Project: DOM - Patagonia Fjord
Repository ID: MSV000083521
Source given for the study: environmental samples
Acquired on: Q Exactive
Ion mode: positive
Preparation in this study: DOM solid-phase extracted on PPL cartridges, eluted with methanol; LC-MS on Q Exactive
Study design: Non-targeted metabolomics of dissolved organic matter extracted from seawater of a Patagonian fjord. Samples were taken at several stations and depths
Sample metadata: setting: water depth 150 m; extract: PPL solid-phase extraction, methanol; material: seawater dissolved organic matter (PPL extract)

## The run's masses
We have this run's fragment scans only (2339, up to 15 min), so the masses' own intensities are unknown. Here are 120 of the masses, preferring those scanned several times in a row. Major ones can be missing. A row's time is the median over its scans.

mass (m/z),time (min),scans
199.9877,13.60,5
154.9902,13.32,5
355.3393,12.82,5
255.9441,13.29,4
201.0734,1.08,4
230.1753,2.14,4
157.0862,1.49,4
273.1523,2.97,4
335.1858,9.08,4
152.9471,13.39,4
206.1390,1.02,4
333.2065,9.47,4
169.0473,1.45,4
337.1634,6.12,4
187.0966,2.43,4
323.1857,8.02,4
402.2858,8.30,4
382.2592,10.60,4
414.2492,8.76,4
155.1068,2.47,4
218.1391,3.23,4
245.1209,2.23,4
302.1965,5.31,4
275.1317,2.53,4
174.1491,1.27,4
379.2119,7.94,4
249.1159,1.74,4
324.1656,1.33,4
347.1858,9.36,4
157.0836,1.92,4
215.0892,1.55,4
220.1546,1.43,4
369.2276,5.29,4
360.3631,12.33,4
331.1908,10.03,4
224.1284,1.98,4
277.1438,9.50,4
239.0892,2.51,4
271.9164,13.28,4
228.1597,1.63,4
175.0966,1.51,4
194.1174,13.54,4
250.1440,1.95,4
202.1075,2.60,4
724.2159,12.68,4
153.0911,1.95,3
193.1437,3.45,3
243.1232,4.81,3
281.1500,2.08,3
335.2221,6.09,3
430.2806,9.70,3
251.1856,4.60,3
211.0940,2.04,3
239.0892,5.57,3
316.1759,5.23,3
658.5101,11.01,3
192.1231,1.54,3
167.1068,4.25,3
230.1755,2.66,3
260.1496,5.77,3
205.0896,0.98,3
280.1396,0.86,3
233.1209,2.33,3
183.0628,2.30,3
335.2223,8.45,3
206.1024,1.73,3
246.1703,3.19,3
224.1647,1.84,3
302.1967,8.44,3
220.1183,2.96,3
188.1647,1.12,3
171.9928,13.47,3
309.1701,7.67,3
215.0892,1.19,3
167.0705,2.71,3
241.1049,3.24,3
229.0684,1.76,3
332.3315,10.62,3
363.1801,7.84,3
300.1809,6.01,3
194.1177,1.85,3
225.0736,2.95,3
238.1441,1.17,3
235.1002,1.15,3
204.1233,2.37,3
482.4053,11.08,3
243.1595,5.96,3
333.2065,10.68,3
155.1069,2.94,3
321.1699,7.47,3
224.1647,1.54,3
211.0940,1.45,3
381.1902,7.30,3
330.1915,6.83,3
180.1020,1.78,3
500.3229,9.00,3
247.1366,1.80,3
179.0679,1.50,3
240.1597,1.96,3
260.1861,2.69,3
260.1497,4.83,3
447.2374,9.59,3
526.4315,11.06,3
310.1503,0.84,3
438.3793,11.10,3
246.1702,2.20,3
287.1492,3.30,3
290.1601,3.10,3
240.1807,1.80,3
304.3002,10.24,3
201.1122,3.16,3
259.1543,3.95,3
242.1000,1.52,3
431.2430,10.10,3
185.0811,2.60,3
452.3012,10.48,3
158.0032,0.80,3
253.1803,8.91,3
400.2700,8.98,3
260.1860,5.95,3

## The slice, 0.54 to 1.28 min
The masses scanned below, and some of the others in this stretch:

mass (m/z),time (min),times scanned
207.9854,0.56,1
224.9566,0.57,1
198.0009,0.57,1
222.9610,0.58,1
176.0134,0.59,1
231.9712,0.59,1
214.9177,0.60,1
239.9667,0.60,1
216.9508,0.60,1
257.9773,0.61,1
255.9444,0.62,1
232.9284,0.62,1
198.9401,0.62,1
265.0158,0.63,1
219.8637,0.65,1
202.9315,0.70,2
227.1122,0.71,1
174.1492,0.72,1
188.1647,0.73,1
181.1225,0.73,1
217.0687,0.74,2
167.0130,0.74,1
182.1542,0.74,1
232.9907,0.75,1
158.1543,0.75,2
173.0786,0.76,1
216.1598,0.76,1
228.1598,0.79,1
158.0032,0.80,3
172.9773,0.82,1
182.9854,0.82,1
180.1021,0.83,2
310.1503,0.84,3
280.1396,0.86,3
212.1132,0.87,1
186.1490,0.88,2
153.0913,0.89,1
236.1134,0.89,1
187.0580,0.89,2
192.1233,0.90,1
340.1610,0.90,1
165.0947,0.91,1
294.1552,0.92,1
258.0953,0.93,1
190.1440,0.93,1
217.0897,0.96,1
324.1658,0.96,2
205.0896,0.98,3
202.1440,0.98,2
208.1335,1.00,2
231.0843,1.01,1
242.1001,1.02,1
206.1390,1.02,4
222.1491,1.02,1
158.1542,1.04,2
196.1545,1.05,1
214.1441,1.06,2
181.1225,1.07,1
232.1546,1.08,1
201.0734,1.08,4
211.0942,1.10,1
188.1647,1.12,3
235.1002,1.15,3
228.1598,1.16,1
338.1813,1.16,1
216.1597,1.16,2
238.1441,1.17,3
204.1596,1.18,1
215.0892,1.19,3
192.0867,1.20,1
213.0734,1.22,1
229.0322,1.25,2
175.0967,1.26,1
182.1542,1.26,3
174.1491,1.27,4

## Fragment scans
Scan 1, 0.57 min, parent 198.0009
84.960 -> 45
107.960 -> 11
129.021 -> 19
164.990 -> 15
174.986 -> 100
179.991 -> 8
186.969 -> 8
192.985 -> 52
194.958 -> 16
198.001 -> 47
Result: Reads as inorganic or metal-containing ion. (p = 0.65)

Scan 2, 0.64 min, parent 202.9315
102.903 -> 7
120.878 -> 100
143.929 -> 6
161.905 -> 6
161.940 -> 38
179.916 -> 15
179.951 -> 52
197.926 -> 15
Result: Reads as inorganic or metal-containing ion. (p = 0.80)

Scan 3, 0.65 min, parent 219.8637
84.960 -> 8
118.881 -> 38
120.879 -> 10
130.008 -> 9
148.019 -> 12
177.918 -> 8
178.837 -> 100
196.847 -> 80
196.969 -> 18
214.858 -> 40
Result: Reads as inorganic or metal-containing ion. (p = 0.80)

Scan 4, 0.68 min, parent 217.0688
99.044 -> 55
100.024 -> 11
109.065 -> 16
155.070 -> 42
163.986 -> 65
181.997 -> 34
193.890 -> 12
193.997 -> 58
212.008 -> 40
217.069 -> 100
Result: Tentative composition C7H14NaO6+. The call may need more than this one scan. Much of the strong signal is not assigned to this ion.

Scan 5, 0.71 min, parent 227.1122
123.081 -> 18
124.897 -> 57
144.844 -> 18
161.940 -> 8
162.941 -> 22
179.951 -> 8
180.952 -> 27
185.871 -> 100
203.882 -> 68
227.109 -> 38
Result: No confident formula. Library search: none.

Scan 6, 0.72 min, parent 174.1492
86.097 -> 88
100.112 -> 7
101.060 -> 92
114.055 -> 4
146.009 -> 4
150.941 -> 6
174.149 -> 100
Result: C9H20NO2+; most likely C9H19NO2 as [M+H]+. No structure assigned. (p = 0.84).
Peak assignments:
- 86.097 = C5H12N+
- 100.112 = C6H14N+
- 101.060 = C5H9O2+
- 174.149 = precursor

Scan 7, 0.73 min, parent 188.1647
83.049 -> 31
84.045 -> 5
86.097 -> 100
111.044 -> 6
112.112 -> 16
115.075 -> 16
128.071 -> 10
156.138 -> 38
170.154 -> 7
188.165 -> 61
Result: The ion is C10H22NO2+. (p = 1.00).
Peak assignments:
- 83.049 = C5H7O+
- 84.045 = C4H6NO+
- 86.097 = C5H12N+
- 112.112 = C7H14N+
- 115.075 = C6H11O2+
- 156.138 = C9H18NO+
- 170.154 = C10H20NO+
- 188.165 = precursor

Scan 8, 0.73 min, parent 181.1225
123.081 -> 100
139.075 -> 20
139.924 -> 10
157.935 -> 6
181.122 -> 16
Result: C11H17O2+; most likely C11H16O2 as [M+H]+. No structure assigned. (p = 0.93).
Peak assignments:
- 139.075 = C8H11O2+
- 181.122 = precursor
Chance of each structure for C11H16O2 [M+H]+:
- 3,4,4-trimethyl-5-(2-oxopropyl)cyclopent-2-en-1-one, CC(=O)CC1C(=O)C=C(C)C1(C)C 7%
- 3-methyl-2-(3-oxobutyl)cyclohex-2-en-1-one, CC(=O)CCC1=C(C)CCCC1=O 6%
- something else 87%

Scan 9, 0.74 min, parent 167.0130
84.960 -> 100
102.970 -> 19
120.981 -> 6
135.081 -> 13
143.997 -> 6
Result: Reads as inorganic or metal-containing ion. (p = 0.80)

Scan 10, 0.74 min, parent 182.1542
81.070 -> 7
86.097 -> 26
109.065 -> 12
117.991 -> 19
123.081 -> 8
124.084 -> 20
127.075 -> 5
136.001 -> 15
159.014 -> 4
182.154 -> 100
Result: C11H20NO+; most likely C11H19NO as [M+H]+. No structure assigned.

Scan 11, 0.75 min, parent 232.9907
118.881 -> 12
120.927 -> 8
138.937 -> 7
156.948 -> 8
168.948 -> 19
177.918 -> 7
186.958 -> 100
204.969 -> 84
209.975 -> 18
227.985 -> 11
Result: Reads as inorganic or metal-containing ion. (p = 0.80)

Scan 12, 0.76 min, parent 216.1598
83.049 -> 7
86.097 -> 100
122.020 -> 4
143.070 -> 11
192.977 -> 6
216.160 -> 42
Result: C11H22NO3+; most likely C11H21NO3 as [M+H]+. No structure assigned. (p = 0.88).
Peak assignments:
- 83.049 = C5H7O+
- 86.097 = C5H12N+
- 143.070 = C7H11O3+
- 216.160 = precursor
Chance of each structure for C11H21NO3 [M+H]+:
- CC(=O)CC(C)NC(CC(C)C)C(=O)O 8%
- Ethyl 3-(N-butylacetamido)propionate, CCCCN(CCC(=O)OCC)C(C)=O 5%
- 4-methyl-2-(pentanoylamino)pentanoic acid, CCCCC(=O)NC(CC(C)C)C(=O)O (in silico) 3%
- something else 84%

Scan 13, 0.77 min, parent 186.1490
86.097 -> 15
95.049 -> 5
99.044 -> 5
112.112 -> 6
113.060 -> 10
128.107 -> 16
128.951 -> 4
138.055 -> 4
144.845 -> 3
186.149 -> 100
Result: The ion is C10H20NO2+. (p = 0.99).
Peak assignments:
- 86.097 = C5H12N+
- 95.049 = C6H7O+
- 99.044 = C5H7O2+
- 112.112 = C7H14N+
- 113.060 = C6H9O2+
- 128.107 = C7H14NO+
- 186.149 = precursor

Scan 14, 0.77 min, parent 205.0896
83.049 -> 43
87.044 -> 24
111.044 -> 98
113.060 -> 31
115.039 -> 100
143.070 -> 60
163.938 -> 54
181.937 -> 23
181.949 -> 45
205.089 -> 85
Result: Tentative composition C9H17O3S+. (p = 0.72).
Peak assignments:
- 83.049 = C5H7O+
- 87.044 = C4H7O2+
- 111.044 = C6H7O2+
- 113.060 = C6H9O2+
- 115.039 = C5H7O3+
- 143.070 = C7H11O3+
- 205.089 = precursor

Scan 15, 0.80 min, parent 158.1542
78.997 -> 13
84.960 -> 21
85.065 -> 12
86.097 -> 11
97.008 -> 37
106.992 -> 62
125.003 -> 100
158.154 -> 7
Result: The ion is C9H20NO+. This scan alone may not settle the call. Much of the strong signal is not assigned to this ion.

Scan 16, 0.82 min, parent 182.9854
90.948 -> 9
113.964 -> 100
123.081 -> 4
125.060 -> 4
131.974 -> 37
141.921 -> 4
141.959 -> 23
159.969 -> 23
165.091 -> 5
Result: Probably not a sample metabolite as such: iron adduct ion, FeC5H7N2O2+. This scan alone may not settle the call. (p = 0.92)

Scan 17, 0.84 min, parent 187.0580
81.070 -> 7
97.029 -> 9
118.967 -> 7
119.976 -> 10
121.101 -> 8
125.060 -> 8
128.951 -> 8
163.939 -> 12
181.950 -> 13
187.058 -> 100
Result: No confident formula. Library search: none.

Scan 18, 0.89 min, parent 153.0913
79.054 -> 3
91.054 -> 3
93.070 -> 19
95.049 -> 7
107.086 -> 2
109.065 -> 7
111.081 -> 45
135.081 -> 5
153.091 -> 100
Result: The ion is C9H13O2+. (p = 1.00).
Peak assignments:
- 79.054 = C6H7+
- 91.054 = C7H7+
- 93.070 = C7H9+
- 95.049 = C6H7O+
- 107.086 = C8H11+
- 109.065 = C7H9O+
- 111.081 = C7H11O+
- 153.091 = precursor

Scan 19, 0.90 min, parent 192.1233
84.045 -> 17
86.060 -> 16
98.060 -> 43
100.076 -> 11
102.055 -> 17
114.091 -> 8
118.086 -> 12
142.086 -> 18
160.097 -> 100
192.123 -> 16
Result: The ion is C8H18NO4+. (p = 1.00). Likely class: Organooxygen compounds.
Peak assignments:
- 84.045 = C4H6NO+
- 86.060 = C4H8NO+
- 98.060 = C5H8NO+
- 100.076 = C5H10NO+
- 102.055 = C4H8NO2+
- 114.091 = C6H12NO+
- 118.086 = C5H12NO2+
- 142.086 = C7H12NO2+
- 160.097 = C7H14NO3+
- 192.123 = precursor

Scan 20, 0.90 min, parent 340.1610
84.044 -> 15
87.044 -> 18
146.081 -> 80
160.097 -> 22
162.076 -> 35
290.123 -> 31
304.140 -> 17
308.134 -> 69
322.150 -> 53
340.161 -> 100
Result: The ion is C13H26NO9+. (p = 0.99).
Peak assignments:
- 84.044 = C4H6NO+
- 87.044 = C4H7O2+
- 146.081 = C6H12NO3+
- 160.097 = C7H14NO3+
- 162.076 = C6H12NO4+
- 290.123 = C12H20NO7+
- 308.134 = C12H22NO8+
- 322.150 = C13H24NO8+
- 340.161 = precursor

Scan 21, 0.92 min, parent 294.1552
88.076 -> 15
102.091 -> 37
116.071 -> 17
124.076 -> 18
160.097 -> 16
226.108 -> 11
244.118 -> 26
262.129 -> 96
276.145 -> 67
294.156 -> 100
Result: C12H24NO7+; most likely C12H23NO7 as [M+H]+. No structure assigned. (p = 0.97).
Peak assignments:
- 88.076 = C4H10NO+
- 102.091 = C5H12NO+
- 116.071 = C5H10NO2+
- 124.076 = C7H10NO+
- 160.097 = C7H14NO3+
- 226.108 = C11H16NO4+
- 244.118 = C11H18NO5+
- 262.129 = C11H20NO6+
- 276.145 = C12H22NO6+
- 294.156 = precursor

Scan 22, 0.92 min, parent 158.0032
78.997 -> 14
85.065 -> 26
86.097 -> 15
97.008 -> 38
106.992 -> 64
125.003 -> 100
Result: No confident formula. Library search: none.

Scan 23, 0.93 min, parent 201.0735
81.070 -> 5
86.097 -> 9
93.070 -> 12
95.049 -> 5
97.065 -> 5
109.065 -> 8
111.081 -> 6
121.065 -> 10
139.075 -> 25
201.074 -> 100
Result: No confident formula. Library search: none.

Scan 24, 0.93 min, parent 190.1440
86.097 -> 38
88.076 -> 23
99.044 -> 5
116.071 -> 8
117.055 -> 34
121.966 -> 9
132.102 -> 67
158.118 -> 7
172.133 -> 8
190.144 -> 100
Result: Tentative composition C9H20NO3+. The call may need more than this one scan. (p = 0.83).
Peak assignments:
- 86.097 = C5H12N+
- 88.076 = C4H10NO+
- 99.044 = C5H7O2+
- 116.071 = C5H10NO2+
- 117.055 = C5H9O3+
- 132.102 = C6H14NO2+
- 158.118 = C8H16NO2+
- 172.133 = C9H18NO2+
- 190.144 = precursor

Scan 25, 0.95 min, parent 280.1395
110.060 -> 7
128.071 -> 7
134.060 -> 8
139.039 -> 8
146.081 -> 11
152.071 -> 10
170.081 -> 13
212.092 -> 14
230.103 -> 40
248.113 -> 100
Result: C11H22NO7+; most likely C11H21NO7 as [M+H]+. No structure assigned. (p = 0.97). Likely class: Organooxygen compounds.
Peak assignments:
- 110.060 = C6H8NO+
- 128.071 = C6H10NO2+
- 134.060 = C8H8NO+
- 139.039 = C7H7O3+
- 146.081 = C6H12NO3+
- 152.071 = C8H10NO2+
- 170.081 = C8H12NO3+
- 212.092 = C10H14NO4+
- 230.103 = C10H16NO5+
- 248.113 = C10H18NO6+

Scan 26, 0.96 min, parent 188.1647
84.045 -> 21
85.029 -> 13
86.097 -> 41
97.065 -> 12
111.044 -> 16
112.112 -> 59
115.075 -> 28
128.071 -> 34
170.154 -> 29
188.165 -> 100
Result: C10H22NO2+; most likely C10H21NO2 as [M+H]+. No structure assigned. (p = 0.90).
Peak assignments:
- 84.045 = C4H6NO+
- 85.029 = C4H5O2+
- 86.097 = C5H12N+
- 97.065 = C6H9O+
- 112.112 = C7H14N+
- 115.075 = C6H11O2+
- 170.154 = C10H20NO+
- 188.165 = precursor

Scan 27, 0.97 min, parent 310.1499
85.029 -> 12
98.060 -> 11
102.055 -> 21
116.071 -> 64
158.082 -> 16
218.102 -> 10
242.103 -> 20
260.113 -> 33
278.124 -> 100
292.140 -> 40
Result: The ion is C12H24NO8+. (p = 1.00). Likely class: Organooxygen compounds.
Peak assignments:
- 85.029 = C4H5O2+
- 98.060 = C5H8NO+
- 102.055 = C4H8NO2+
- 116.071 = C5H10NO2+
- 158.082 = C7H12NO3+
- 218.102 = C9H16NO5+
- 242.103 = C11H16NO5+
- 260.113 = C11H18NO6+
- 278.124 = C11H20NO7+
- 292.140 = C12H22NO7+

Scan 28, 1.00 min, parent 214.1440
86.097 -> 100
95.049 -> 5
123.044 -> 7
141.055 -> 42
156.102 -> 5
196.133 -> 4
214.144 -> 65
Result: The ion is C11H20NO3+. (p = 1.00).
Peak assignments:
- 86.097 = C5H12N+
- 95.049 = C6H7O+
- 141.055 = C7H9O3+
- 156.102 = C8H14NO2+
- 196.133 = C11H18NO2+
- 214.144 = precursor

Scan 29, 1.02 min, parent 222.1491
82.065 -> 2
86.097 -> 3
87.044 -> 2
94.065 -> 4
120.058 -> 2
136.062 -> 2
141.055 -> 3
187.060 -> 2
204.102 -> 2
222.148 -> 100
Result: The ion is C13H20NO2+. (p = 0.96).
Peak assignments:
- 82.065 = C5H8N+
- 86.097 = C5H12N+
- 87.044 = C4H7O2+
- 94.065 = C6H8N+
- 120.058 = C8H8O+•
- 222.148 = precursor

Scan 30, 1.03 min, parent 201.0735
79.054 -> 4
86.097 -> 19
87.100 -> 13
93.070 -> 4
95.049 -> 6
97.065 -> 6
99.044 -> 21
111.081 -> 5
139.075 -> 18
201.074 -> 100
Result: No confident formula. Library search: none.

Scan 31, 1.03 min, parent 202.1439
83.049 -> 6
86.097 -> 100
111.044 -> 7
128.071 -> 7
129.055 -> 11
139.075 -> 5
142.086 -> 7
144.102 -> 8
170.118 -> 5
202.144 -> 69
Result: The ion is C10H20NO3+. (p = 1.00). Likely class: Carboxylic acids and derivatives.
Peak assignments:
- 83.049 = C5H7O+
- 86.097 = C5H12N+
- 111.044 = C6H7O2+
- 128.071 = C6H10NO2+
- 129.055 = C6H9O3+
- 139.075 = C8H11O2+
- 142.086 = C7H12NO2+
- 144.102 = C7H14NO2+
- 170.118 = C9H16NO2+
- 202.144 = precursor

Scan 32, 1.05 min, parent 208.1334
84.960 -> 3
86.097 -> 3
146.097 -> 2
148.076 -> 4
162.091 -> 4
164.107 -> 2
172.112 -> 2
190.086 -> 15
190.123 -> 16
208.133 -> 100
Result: The ion is C12H18NO2+. (p = 0.99).
Peak assignments:
- 86.097 = C5H12N+
- 146.097 = C10H12N+
- 148.076 = C9H10NO+
- 162.091 = C10H12NO+
- 164.107 = C10H14NO+
- 172.112 = C12H14N+
- 190.123 = C12H16NO+
- 208.133 = precursor

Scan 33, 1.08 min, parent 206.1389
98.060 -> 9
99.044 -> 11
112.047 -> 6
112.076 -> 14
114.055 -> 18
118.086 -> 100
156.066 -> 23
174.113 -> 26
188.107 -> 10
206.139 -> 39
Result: The ion is C9H20NO4+. (p = 0.98).
Peak assignments:
- 98.060 = C5H8NO+
- 99.044 = C5H7O2+
- 112.076 = C6H10NO+
- 118.086 = C5H12NO2+
- 174.113 = C8H16NO3+
- 206.139 = precursor

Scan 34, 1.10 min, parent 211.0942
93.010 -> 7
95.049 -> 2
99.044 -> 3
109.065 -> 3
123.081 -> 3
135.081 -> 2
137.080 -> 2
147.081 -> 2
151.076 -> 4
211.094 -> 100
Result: Tentative composition C9H16NaO4+. This scan alone may not settle the call. (p = 0.85).
Peak assignments:
- 95.049 = C6H7O+
- 99.044 = C5H7O2+
- 109.065 = C7H9O+
- 151.076 = C9H11O2+
- 211.094 = precursor

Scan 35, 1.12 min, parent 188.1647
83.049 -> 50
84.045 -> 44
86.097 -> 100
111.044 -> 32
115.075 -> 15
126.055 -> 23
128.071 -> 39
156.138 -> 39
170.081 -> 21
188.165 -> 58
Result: C10H22NO2+; most likely C10H21NO2 as [M+H]+. No structure assigned. (p = 0.86).
Peak assignments:
- 83.049 = C5H7O+
- 84.045 = C4H6NO+
- 86.097 = C5H12N+
- 115.075 = C6H11O2+
- 156.138 = C9H18NO+
- 188.165 = precursor

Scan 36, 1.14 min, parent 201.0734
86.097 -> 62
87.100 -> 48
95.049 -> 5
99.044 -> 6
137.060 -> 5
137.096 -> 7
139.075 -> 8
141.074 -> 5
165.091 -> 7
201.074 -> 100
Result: No confident formula. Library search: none.

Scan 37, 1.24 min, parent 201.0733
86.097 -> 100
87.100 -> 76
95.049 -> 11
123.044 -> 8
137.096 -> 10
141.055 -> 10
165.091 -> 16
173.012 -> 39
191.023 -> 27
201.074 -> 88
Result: No confident formula. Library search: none.

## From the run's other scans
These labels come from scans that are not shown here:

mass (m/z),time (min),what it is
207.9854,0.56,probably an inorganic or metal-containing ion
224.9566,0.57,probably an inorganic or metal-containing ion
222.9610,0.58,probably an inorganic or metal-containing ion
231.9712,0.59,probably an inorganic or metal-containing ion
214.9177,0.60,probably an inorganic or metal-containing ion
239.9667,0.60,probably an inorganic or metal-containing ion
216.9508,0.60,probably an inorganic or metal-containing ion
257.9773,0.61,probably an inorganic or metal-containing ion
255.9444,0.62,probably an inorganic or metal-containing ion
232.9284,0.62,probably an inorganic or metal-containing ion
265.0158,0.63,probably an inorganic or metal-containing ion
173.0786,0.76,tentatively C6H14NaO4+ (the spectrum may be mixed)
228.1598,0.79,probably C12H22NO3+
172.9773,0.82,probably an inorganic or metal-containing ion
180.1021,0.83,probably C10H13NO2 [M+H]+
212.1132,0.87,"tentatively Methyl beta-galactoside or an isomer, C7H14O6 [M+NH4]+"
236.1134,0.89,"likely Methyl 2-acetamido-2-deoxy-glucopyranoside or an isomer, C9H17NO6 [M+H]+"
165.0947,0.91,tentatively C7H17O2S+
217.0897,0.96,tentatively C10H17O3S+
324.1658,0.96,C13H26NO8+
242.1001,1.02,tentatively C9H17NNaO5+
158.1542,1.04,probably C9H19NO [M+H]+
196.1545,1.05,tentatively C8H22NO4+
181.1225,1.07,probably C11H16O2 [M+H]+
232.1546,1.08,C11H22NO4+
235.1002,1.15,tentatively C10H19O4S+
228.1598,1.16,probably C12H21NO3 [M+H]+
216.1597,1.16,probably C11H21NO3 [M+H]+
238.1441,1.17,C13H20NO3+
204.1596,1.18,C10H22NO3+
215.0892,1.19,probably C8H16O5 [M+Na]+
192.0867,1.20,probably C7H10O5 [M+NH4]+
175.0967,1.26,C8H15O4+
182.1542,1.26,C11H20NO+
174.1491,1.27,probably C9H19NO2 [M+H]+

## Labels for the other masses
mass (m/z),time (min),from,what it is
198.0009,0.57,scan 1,probably an inorganic or metal-containing ion
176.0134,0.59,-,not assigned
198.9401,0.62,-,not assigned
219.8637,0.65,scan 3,probably an inorganic or metal-containing ion
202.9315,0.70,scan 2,probably an inorganic or metal-containing ion
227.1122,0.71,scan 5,not assigned
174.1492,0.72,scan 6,probably C9H19NO2 [M+H]+
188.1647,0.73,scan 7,C10H22NO2+
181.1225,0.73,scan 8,probably C11H16O2 [M+H]+
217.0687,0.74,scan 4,tentatively C7H14NaO6+ (the spectrum may be mixed)
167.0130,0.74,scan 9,probably an inorganic or metal-containing ion
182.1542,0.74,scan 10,probably C11H19NO [M+H]+
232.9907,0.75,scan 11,probably an inorganic or metal-containing ion
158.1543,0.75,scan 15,probably C9H20NO+ (the spectrum may be mixed)
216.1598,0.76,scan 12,probably C11H21NO3 [M+H]+
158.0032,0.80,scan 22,not assigned
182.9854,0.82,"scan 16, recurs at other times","probably an iron adduct ion (perhaps background, or a peak's tail)"
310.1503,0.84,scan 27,C12H24NO8+
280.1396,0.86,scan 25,probably C11H21NO7 [M+H]+
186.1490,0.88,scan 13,C10H20NO2+
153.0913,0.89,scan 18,C9H13O2+
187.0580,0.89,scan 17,not assigned
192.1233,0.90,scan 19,C8H18NO4+
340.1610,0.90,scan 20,C13H26NO9+
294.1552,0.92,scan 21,probably C12H23NO7 [M+H]+
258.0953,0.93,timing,probably [M+Na]+ of the molecule that gives 236.1134 (likely Methyl 2-acetamido-2-deoxy-glucopyranoside or an isomer)
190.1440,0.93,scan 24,tentatively C9H20NO3+
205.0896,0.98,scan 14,tentatively C9H17O3S+
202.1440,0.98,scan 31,C10H20NO3+
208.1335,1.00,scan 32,C12H18NO2+
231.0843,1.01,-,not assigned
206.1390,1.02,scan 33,C9H20NO4+
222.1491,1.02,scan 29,C13H20NO2+
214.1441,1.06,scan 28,C11H20NO3+
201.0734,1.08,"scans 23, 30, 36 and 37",not assigned
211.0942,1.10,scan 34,tentatively C9H16NaO4+
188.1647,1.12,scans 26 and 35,probably C10H21NO2 [M+H]+
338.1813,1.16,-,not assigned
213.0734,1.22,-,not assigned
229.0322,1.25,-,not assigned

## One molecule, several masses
- At 0.89 min, 2 masses probably come from one molecule, likely Methyl 2-acetamido-2-deoxy-glucopyranoside or an isomer (C9H17NO6): 236.1134 [M+H]+ and 258.0953 [M+Na]+.